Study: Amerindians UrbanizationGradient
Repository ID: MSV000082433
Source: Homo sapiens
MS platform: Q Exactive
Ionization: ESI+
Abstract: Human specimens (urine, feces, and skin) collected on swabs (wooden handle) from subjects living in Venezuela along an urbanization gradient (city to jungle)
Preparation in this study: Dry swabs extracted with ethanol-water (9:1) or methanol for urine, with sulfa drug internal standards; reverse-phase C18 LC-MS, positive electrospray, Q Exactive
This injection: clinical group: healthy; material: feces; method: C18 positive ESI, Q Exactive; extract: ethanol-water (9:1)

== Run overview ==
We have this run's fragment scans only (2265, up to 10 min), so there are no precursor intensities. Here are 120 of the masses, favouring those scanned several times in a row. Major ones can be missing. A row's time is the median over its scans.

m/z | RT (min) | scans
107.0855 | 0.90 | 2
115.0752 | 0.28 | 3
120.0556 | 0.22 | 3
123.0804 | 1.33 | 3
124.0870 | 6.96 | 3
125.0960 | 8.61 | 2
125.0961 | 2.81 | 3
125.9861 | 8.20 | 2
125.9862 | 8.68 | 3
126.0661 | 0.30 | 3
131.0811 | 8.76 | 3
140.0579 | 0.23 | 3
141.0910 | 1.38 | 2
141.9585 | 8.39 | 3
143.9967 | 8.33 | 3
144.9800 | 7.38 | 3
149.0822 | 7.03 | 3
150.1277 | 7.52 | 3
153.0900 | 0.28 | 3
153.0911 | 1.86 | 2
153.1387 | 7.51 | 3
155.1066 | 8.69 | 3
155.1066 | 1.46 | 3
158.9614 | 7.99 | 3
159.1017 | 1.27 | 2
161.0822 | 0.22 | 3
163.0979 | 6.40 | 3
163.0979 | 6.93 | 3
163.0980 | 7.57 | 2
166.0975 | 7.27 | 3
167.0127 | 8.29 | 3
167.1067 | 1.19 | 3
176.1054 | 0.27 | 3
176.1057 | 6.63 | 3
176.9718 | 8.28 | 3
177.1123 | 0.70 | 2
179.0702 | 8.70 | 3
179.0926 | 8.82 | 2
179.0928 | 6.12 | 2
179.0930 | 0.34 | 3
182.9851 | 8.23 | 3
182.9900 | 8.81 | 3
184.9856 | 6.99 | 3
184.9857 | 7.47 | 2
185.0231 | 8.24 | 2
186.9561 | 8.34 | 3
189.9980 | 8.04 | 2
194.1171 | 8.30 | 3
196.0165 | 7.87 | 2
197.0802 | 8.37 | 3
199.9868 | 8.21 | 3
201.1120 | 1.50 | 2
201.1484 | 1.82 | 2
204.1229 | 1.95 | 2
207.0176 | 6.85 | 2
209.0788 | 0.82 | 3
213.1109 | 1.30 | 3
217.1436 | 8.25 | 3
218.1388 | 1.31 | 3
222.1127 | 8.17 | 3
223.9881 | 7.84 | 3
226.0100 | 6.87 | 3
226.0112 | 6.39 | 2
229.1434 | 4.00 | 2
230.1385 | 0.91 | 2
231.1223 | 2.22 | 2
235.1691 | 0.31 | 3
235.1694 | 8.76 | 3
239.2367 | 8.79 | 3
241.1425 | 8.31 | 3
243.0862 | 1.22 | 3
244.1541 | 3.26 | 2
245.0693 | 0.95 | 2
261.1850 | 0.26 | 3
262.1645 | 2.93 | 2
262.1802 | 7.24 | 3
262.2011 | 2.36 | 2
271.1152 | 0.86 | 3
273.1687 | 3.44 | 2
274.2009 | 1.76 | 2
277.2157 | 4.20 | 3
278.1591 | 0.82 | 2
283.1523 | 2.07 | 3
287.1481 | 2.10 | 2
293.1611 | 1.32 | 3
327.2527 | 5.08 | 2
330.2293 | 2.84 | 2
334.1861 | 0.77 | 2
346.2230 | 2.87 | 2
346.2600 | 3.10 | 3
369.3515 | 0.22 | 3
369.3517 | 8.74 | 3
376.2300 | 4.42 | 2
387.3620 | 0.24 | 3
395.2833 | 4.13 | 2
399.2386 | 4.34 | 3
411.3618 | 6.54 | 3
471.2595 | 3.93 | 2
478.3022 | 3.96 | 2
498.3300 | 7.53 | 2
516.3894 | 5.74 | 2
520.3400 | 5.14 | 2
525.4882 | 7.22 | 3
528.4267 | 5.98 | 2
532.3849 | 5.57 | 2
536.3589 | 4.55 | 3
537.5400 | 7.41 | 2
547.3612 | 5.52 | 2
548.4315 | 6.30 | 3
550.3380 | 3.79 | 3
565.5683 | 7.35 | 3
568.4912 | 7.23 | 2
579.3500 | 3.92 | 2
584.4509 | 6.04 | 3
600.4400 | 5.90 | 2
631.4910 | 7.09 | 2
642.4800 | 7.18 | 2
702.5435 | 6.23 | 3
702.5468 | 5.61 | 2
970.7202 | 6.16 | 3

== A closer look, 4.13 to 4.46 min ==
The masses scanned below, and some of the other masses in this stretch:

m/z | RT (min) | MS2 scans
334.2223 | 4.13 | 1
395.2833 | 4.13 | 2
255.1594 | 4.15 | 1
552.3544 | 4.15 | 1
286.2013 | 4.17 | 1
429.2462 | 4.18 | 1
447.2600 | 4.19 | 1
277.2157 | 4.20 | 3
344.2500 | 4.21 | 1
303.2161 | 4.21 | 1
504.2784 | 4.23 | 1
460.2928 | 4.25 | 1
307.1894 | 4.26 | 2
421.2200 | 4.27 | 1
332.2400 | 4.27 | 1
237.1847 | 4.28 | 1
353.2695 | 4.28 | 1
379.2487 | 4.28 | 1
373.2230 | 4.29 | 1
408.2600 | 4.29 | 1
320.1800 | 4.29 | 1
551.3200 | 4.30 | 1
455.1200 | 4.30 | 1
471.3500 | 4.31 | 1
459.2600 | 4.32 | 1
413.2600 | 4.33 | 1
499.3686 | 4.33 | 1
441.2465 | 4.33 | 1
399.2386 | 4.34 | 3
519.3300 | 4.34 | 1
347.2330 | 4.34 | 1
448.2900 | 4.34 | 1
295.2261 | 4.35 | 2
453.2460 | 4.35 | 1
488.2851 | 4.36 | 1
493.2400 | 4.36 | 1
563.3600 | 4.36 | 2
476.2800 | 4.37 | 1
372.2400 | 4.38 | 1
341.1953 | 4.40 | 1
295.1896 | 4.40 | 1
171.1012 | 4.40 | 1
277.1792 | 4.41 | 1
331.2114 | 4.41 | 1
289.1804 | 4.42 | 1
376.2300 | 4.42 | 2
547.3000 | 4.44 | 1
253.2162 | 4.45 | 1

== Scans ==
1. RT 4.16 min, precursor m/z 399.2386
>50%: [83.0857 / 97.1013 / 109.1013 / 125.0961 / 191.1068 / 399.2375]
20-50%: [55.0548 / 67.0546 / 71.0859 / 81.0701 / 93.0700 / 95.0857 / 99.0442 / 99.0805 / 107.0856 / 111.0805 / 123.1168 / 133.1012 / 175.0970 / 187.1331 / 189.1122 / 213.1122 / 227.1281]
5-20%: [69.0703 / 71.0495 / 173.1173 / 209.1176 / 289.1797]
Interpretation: Best ion formula, uncertain: C21H35O7+. This scan alone may not settle the call.
Peak formulas, by exact mass:
  55.0548 = C4H7+
  67.0546 = C5H7+
  69.0703 = C5H9+
  71.0495 = C4H7O+
  71.0859 = C5H11+
  81.0701 = C6H9+
  83.0857 = C6H11+
  93.0700 = C7H9+
  95.0857 = C7H11+
  97.1013 = C7H13+
  99.0442 = C5H7O2+
  99.0805 = C6H11O+
  107.0856 = C8H11+
  109.1013 = C8H13+
  111.0805 = C7H11O+
  123.1168 = C9H15+
  173.1173 = C9H17O3+
  175.0970 = C8H15O4+
  187.1331 = C10H19O3+
  189.1122 = C9H17O4+
  191.1068 = C12H15O2+
  209.1176 = C12H17O3+
  213.1122 = C11H17O4+
  227.1281 = C12H19O4+
  289.1797 = C18H25O3+
  399.2375 = precursor

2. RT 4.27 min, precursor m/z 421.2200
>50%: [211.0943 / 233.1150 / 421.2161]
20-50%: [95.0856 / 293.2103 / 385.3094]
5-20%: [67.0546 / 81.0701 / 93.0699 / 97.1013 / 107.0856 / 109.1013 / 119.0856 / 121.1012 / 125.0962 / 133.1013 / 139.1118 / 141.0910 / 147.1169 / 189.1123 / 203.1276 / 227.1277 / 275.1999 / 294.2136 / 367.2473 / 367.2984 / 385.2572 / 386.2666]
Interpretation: Candidate ion formulas, none certain: C21H34NaO7+, score 0.18. Fragments with one fitting formula: 147.1169 C11H15+, 139.1118 C9H15O+, 119.0856 C9H11+, 109.1013 C8H13+, 107.0856 C8H11+, 97.1013 C7H13+, 95.0856 C7H11+, 93.0699 C7H9+, 81.0701 C6H9+, 67.0546 C5H7+.

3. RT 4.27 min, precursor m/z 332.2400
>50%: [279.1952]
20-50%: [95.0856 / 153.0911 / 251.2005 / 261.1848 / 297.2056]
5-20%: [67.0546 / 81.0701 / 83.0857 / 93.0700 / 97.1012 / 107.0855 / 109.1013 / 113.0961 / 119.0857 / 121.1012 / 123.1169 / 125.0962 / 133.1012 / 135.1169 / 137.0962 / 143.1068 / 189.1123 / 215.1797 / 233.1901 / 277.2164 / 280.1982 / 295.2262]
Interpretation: Fragments with one fitting formula: 135.1169 C10H15+, 123.1169 C9H15+, 119.0857 C9H11+, 109.1013 C8H13+, 107.0855 C8H11+, 97.1012 C7H13+, 95.0856 C7H11+, 93.0700 C7H9+, 83.0857 C6H11+, 81.0701 C6H9+, 67.0546 C5H7+.

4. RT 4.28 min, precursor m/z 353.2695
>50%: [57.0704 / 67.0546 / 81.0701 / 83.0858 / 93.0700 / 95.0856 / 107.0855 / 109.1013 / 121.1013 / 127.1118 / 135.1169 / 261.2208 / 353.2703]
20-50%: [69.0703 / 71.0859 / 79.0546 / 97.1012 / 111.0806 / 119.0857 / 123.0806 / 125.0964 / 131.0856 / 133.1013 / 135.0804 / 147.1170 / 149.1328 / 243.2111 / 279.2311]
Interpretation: Tentatively the lipid MG 18:3 (C21H36O4, [M+H]+).
Peak formulas, by exact mass:
  57.0704 = C4H9+
  67.0546 = C5H7+
  69.0703 = C5H9+
  71.0859 = C5H11+
  79.0546 = C6H7+
  81.0701 = C6H9+
  83.0858 = C6H11+
  93.0700 = C7H9+
  95.0856 = C7H11+
  97.1012 = C7H13+
  107.0855 = C8H11+
  109.1013 = C8H13+
  111.0806 = C7H11O+
  119.0857 = C9H11+
  127.1118 = C8H15O+
  131.0856 = C10H11+
  135.0804 = C9H11O+
  135.1169 = C10H15+
  147.1170 = C11H15+
  149.1328 = C11H17+
  243.2111 = C18H27+
  261.2208 = C18H29O+
  279.2311 = C18H31O2+
  353.2703 = precursor

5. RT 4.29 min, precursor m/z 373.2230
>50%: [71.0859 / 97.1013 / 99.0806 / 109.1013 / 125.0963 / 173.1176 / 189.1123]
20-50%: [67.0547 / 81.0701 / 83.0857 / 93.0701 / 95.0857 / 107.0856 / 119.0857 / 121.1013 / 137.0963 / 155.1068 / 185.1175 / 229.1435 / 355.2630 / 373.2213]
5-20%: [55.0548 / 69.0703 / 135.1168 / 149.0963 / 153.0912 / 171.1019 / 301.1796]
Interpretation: C19H33O7+; most likely C19H32O7 as [M+H]+. No structure assigned. This scan alone may not settle the call.
Peak formulas, by exact mass:
  55.0548 = C4H7+
  67.0547 = C5H7+
  69.0703 = C5H9+
  71.0859 = C5H11+
  81.0701 = C6H9+
  83.0857 = C6H11+
  93.0701 = C7H9+
  95.0857 = C7H11+
  97.1013 = C7H13+
  99.0806 = C6H11O+
  107.0856 = C8H11+
  109.1013 = C8H13+
  119.0857 = C9H11+
  135.1168 = C10H15+
  137.0963 = C9H13O+
  149.0963 = C10H13O+
  153.0912 = C9H13O2+
  155.1068 = C9H15O2+
  171.1019 = C9H15O3+
  173.1176 = C9H17O3+
  185.1175 = C10H17O3+
  189.1123 = C9H17O4+
  229.1435 = C12H21O4+
  301.1796 = C19H25O3+
  373.2213 = precursor

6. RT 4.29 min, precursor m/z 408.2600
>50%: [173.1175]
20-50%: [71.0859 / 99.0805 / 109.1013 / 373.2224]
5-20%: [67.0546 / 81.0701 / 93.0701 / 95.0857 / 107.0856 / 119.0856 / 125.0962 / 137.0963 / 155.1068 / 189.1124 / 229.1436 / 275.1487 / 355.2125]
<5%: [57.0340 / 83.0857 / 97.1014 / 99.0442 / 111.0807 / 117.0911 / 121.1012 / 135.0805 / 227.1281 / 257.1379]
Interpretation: Best ion formula, uncertain: C19H38NO8+.
Peak formulas, by exact mass:
  67.0546 = C5H7+
  71.0859 = C5H11+
  81.0701 = C6H9+
  83.0857 = C6H11+
  93.0701 = C7H9+
  95.0857 = C7H11+
  99.0442 = C5H7O2+
  99.0805 = C6H11O+
  107.0856 = C8H11+
  109.1013 = C8H13+
  119.0856 = C9H11+
  137.0963 = C9H13O+
  155.1068 = C9H15O2+
  173.1175 = C9H17O3+
  189.1124 = C9H17O4+
  229.1436 = C12H21O4+
  275.1487 = C13H23O6+
  355.2125 = C19H31O6+
  373.2224 = C19H33O7+

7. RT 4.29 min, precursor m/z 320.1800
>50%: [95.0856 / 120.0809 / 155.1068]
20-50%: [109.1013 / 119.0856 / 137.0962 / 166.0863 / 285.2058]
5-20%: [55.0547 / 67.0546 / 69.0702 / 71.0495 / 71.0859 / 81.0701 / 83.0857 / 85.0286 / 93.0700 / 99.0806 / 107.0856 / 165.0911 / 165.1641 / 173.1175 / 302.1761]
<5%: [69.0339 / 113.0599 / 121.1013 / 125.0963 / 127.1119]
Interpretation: Fragments with one fitting formula: 173.1175 C9H17O3+, 165.1641 C12H21+, 155.1068 C9H15O2+, 137.0962 C9H13O+, 120.0809 C8H10N+, 119.0856 C9H11+, 109.1013 C8H13+, 107.0856 C8H11+, 99.0806 C6H11O+, 95.0856 C7H11+, 93.0700 C7H9+, 85.0286 C4H5O2+, 83.0857 C6H11+, 81.0701 C6H9+, 71.0859 C5H11+, 71.0495 C4H7O+, 69.0702 C5H9+, 67.0546 C5H7+, 55.0547 C4H7+.

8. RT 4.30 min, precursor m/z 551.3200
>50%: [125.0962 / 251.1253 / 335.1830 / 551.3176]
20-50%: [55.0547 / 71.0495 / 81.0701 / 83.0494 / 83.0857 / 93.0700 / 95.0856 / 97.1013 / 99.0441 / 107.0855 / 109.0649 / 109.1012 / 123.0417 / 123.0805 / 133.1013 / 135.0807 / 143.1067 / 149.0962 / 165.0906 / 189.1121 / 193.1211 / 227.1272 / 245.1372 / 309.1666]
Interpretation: Candidate ion formulas, none certain: C28H48NaO9+, score 0.16. Fragments with one fitting formula: 149.0962 C10H13O+, 135.0807 C9H11O+, 109.1012 C8H13+, 109.0649 C7H9O+, 107.0855 C8H11+, 99.0441 C5H7O2+, 97.1013 C7H13+, 95.0856 C7H11+, 93.0700 C7H9+, 83.0857 C6H11+, 83.0494 C5H7O+, 81.0701 C6H9+, 71.0495 C4H7O+, 55.0547 C4H7+.

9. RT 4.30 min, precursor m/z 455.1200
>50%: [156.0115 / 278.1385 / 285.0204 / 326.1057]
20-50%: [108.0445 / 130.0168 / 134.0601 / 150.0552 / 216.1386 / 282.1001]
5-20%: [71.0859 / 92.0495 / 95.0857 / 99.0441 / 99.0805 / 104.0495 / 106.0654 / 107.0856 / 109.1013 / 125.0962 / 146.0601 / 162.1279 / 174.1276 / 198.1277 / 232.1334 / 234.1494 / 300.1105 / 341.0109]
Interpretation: Fragments with one fitting formula: 174.1276 C12H16N+, 162.1279 C11H16N+, 109.1013 C8H13+, 108.0445 C6H6NO+, 107.0856 C8H11+, 106.0654 C7H8N+, 104.0495 C7H6N+, 99.0805 C6H11O+, 95.0857 C7H11+, 92.0495 C6H6N+, 71.0859 C5H11+.

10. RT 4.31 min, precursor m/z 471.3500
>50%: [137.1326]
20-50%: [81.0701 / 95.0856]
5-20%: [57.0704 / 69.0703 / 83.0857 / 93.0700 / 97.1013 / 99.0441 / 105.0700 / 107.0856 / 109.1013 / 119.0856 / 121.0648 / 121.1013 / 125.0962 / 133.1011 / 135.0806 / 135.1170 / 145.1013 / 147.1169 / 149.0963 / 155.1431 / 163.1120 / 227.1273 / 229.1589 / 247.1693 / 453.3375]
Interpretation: Candidate ion formulas, none certain: C27H51O4S+, score 0.50. Under C27H51O4S+: assigned ions: 247.1693 C16H23O2+, 229.1589 C16H21O+, 227.1273 C12H19O4+, 163.1120 C11H15O+, 155.1431 C10H19O+, 149.0963 C10H13O+, 147.1169 C11H15+, 145.1013 C11H13+, 137.1326 C10H17+, 135.1170 C10H15+, 135.0806 C9H11O+, 121.0648 C8H9O+, 119.0856 C9H11+, 109.1013 C8H13+, 107.0856 C8H11+, 105.0700 C8H9+, 99.0441 C5H7O2+, 97.1013 C7H13+, 95.0856 C7H11+, 93.0700 C7H9+, 83.0857 C6H11+, 81.0701 C6H9+, 69.0703 C5H9+, 57.0704 C4H9+.

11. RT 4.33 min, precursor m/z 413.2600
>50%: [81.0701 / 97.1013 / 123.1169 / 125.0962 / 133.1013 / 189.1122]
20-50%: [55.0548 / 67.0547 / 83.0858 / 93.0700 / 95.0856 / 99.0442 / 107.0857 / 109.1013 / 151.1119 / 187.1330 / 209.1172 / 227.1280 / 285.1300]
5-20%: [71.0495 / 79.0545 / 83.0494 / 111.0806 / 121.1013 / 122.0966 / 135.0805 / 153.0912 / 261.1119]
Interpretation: Fragments with one fitting formula: 151.1119 C10H15O+, 135.0805 C9H11O+, 123.1169 C9H15+, 122.0966 C8H12N+, 111.0806 C7H11O+, 109.1013 C8H13+, 107.0857 C8H11+, 99.0442 C5H7O2+, 97.1013 C7H13+, 95.0856 C7H11+, 93.0700 C7H9+, 83.0858 C6H11+, 83.0494 C5H7O+, 81.0701 C6H9+, 79.0545 C6H7+, 71.0495 C4H7O+, 67.0547 C5H7+, 55.0548 C4H7+.

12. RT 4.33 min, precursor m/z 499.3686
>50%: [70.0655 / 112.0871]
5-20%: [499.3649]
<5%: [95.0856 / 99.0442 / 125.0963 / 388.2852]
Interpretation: Fragments with one fitting formula: 112.0871 C5H10N3+, 70.0655 C4H8N+.

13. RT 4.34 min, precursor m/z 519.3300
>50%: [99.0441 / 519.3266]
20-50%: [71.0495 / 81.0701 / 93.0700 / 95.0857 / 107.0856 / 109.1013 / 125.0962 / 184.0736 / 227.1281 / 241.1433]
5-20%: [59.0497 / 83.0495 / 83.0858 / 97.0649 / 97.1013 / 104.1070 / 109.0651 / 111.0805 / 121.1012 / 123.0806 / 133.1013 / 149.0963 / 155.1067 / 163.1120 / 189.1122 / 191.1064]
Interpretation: Fragments with one fitting formula: 163.1120 C11H15O+, 149.0963 C10H13O+, 109.1013 C8H13+, 109.0651 C7H9O+, 107.0856 C8H11+, 104.1070 C5H14NO+, 99.0441 C5H7O2+, 97.1013 C7H13+, 97.0649 C6H9O+, 95.0857 C7H11+, 93.0700 C7H9+, 83.0858 C6H11+, 83.0495 C5H7O+, 81.0701 C6H9+, 71.0495 C4H7O+, 59.0497 C3H7O+.

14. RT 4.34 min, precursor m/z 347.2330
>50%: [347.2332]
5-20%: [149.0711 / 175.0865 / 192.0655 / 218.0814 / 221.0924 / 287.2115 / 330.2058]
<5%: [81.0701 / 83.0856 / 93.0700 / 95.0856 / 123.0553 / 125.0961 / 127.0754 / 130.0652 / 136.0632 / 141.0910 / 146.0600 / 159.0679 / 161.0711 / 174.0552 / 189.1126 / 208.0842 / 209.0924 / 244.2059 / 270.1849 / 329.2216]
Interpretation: C20H31N2O3+; most likely C20H30N2O3 as [M+H]+. No structure assigned.
Peak formulas, by exact mass:
  81.0701 = C6H9+
  83.0856 = C6H11+
  93.0700 = C7H9+
  95.0856 = C7H11+
  123.0553 = C6H7N2O+
  127.0754 = C7H11O2+
  130.0652 = C9H8N+
  136.0632 = C7H8N2O+•
  141.0910 = C8H13O2+
  146.0600 = C9H8NO+
  149.0711 = C8H9N2O+
  159.0679 = C10H9NO+•
  161.0711 = C9H9N2O+
  174.0552 = C10H8NO2+
  175.0865 = C10H11N2O+
  192.0655 = C10H10NO3+
  208.0842 = C10H12N2O3+•
  209.0924 = C10H13N2O3+
  218.0814 = C12H12NO3+
  221.0924 = C11H13N2O3+
  244.2059 = C17H26N+
  270.1849 = C18H24NO+
  287.2115 = C18H27N2O+
  329.2216 = C20H29N2O2+
  330.2058 = C20H28NO3+
  347.2332 = precursor

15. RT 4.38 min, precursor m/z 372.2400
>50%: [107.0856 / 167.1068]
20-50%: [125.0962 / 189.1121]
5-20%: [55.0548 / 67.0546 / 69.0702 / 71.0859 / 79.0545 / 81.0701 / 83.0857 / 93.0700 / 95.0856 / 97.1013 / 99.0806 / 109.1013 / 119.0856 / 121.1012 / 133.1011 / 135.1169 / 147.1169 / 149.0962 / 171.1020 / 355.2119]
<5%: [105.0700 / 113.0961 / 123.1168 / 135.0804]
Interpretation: C19H34NO6+; most likely C19H30O6 as [M+NH4]+. No structure assigned.
Peak formulas, by exact mass:
  55.0548 = C4H7+
  67.0546 = C5H7+
  69.0702 = C5H9+
  71.0859 = C5H11+
  79.0545 = C6H7+
  81.0701 = C6H9+
  83.0857 = C6H11+
  93.0700 = C7H9+
  95.0856 = C7H11+
  97.1013 = C7H13+
  99.0806 = C6H11O+
  105.0700 = C8H9+
  107.0856 = C8H11+
  109.1013 = C8H13+
  113.0961 = C7H13O+
  119.0856 = C9H11+
  123.1168 = C9H15+
  135.0804 = C9H11O+
  135.1169 = C10H15+
  147.1169 = C11H15+
  149.0962 = C10H13O+
  167.1068 = C10H15O2+
  171.1020 = C9H15O3+
  189.1121 = C9H17O4+
  355.2119 = C19H31O6+

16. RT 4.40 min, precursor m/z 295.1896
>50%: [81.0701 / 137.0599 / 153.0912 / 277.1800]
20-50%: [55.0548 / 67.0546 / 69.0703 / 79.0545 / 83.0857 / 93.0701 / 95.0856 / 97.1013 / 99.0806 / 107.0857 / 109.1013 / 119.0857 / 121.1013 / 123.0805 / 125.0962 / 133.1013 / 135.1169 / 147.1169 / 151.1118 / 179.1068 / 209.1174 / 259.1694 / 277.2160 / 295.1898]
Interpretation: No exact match. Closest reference: FA 18:2;O3 ([M+H-2H2O]+ 293.2111), shifted by +1.9793 (+O -CH2). Ion formula C17H27O4+. The link is tentative.
Peak formulas, by exact mass:
  55.0548 = C4H7+
  67.0546 = C5H7+
  69.0703 = C5H9+
  79.0545 = C6H7+
  81.0701 = C6H9+
  83.0857 = C6H11+
  93.0701 = C7H9+
  95.0856 = C7H11+
  97.1013 = C7H13+
  99.0806 = C6H11O+
  107.0857 = C8H11+
  109.1013 = C8H13+
  119.0857 = C9H11+
  135.1169 = C10H15+
  137.0599 = C8H9O2+
  147.1169 = C11H15+
  151.1118 = C10H15O+
  153.0912 = C9H13O2+
  259.1694 = C17H23O2+
  277.1800 = C17H25O3+
  295.1898 = precursor

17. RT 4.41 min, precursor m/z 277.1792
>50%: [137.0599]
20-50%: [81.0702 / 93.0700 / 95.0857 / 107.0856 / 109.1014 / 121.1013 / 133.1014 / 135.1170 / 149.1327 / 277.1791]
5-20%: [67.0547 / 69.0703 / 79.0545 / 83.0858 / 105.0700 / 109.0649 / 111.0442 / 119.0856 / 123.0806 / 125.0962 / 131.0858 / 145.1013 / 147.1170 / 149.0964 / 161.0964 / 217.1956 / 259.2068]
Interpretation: Composition C17H25O3+; not identified further.
Peak formulas, by exact mass:
  67.0547 = C5H7+
  69.0703 = C5H9+
  79.0545 = C6H7+
  81.0702 = C6H9+
  83.0858 = C6H11+
  93.0700 = C7H9+
  95.0857 = C7H11+
  105.0700 = C8H9+
  107.0856 = C8H11+
  109.0649 = C7H9O+
  109.1014 = C8H13+
  111.0442 = C6H7O2+
  119.0856 = C9H11+
  131.0858 = C10H11+
  135.1170 = C10H15+
  137.0599 = C8H9O2+
  145.1013 = C11H13+
  147.1170 = C11H15+
  149.0964 = C10H13O+
  149.1327 = C11H17+
  161.0964 = C11H13O+
  277.1791 = precursor

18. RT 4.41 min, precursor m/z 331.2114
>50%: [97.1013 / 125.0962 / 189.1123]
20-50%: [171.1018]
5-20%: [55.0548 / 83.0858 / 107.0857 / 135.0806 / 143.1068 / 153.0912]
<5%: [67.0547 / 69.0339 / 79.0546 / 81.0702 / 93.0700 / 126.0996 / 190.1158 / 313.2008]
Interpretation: C17H31O6+; most likely C17H30O6 as [M+H]+. No structure assigned.
Peak formulas, by exact mass:
  55.0548 = C4H7+
  67.0547 = C5H7+
  69.0339 = C4H5O+
  83.0858 = C6H11+
  97.1013 = C7H13+
  107.0857 = C8H11+
  135.0806 = C9H11O+
  143.1068 = C8H15O2+
  153.0912 = C9H13O2+
  171.1018 = C9H15O3+
  189.1123 = C9H17O4+
Chance of each structure for C17H30O6 [M+H]+:
  O=C(O)CCCCCCCOC(=O)CCCCCCCC(=O)O (in silico) 0.10
  other 0.90

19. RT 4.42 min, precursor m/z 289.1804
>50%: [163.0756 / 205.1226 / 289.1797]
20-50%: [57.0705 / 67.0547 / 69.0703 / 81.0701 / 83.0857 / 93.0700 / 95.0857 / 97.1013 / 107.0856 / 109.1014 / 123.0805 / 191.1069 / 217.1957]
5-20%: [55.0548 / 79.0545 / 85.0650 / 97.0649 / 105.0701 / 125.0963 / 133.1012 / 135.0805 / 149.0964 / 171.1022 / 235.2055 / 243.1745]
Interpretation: Composition C18H25O3+; not identified further.
Peak formulas, by exact mass:
  55.0548 = C4H7+
  57.0705 = C4H9+
  67.0547 = C5H7+
  69.0703 = C5H9+
  79.0545 = C6H7+
  81.0701 = C6H9+
  83.0857 = C6H11+
  85.0650 = C5H9O+
  93.0700 = C7H9+
  95.0857 = C7H11+
  97.0649 = C6H9O+
  97.1013 = C7H13+
  105.0701 = C8H9+
  107.0856 = C8H11+
  109.1014 = C8H13+
  135.0805 = C9H11O+
  149.0964 = C10H13O+
  163.0756 = C10H11O2+
  171.1022 = C9H15O3+
  191.1069 = C12H15O2+
  205.1226 = C13H17O2+
  217.1957 = C16H25+
  243.1745 = C17H23O+
  289.1797 = precursor

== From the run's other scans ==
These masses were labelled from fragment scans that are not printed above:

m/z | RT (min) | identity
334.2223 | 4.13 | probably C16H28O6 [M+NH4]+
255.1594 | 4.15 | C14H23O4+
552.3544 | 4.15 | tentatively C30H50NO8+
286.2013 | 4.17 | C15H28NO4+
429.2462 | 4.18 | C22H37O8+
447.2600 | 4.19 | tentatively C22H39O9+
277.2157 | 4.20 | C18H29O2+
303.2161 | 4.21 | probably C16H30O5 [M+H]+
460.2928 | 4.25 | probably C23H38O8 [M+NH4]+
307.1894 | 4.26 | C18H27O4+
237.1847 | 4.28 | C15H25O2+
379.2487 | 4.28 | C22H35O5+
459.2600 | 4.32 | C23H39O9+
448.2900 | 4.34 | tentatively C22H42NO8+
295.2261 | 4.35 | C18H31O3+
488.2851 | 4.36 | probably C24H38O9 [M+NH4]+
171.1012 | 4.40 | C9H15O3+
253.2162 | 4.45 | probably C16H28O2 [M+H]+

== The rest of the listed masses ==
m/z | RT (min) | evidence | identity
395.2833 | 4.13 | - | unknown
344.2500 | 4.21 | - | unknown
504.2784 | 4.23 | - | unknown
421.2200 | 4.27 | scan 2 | unknown
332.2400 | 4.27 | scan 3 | unknown
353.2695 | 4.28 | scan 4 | tentatively MG 18:3, C21H36O4 [M+H]+
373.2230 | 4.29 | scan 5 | probably C19H32O7 [M+H]+
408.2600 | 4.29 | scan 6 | tentatively C19H38NO8+
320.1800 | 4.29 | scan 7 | unknown
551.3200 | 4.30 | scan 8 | unknown
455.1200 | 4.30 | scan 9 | unknown
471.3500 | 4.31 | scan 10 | unknown
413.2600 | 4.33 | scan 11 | unknown
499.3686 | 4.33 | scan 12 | unknown
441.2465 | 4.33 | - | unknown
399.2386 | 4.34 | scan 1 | tentatively C21H35O7+
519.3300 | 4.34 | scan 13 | unknown
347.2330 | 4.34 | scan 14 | probably C20H30N2O3 [M+H]+
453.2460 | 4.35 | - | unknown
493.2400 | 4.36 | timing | probably [M+Na]+ of the molecule that gives 488.2851 (C24H38O9)
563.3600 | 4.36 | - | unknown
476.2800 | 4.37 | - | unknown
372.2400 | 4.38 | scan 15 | probably C19H30O6 [M+NH4]+
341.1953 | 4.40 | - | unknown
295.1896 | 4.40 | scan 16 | C17H27O4+
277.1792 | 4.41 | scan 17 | C17H25O3+
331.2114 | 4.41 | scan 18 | probably C17H30O6 [M+H]+
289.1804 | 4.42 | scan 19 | C18H25O3+
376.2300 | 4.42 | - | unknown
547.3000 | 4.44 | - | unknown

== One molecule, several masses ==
- At 4.36 min, 2 masses probably come from one molecule, C24H38O9: 488.2851 [M+NH4]+ and 493.2400 [M+Na]+.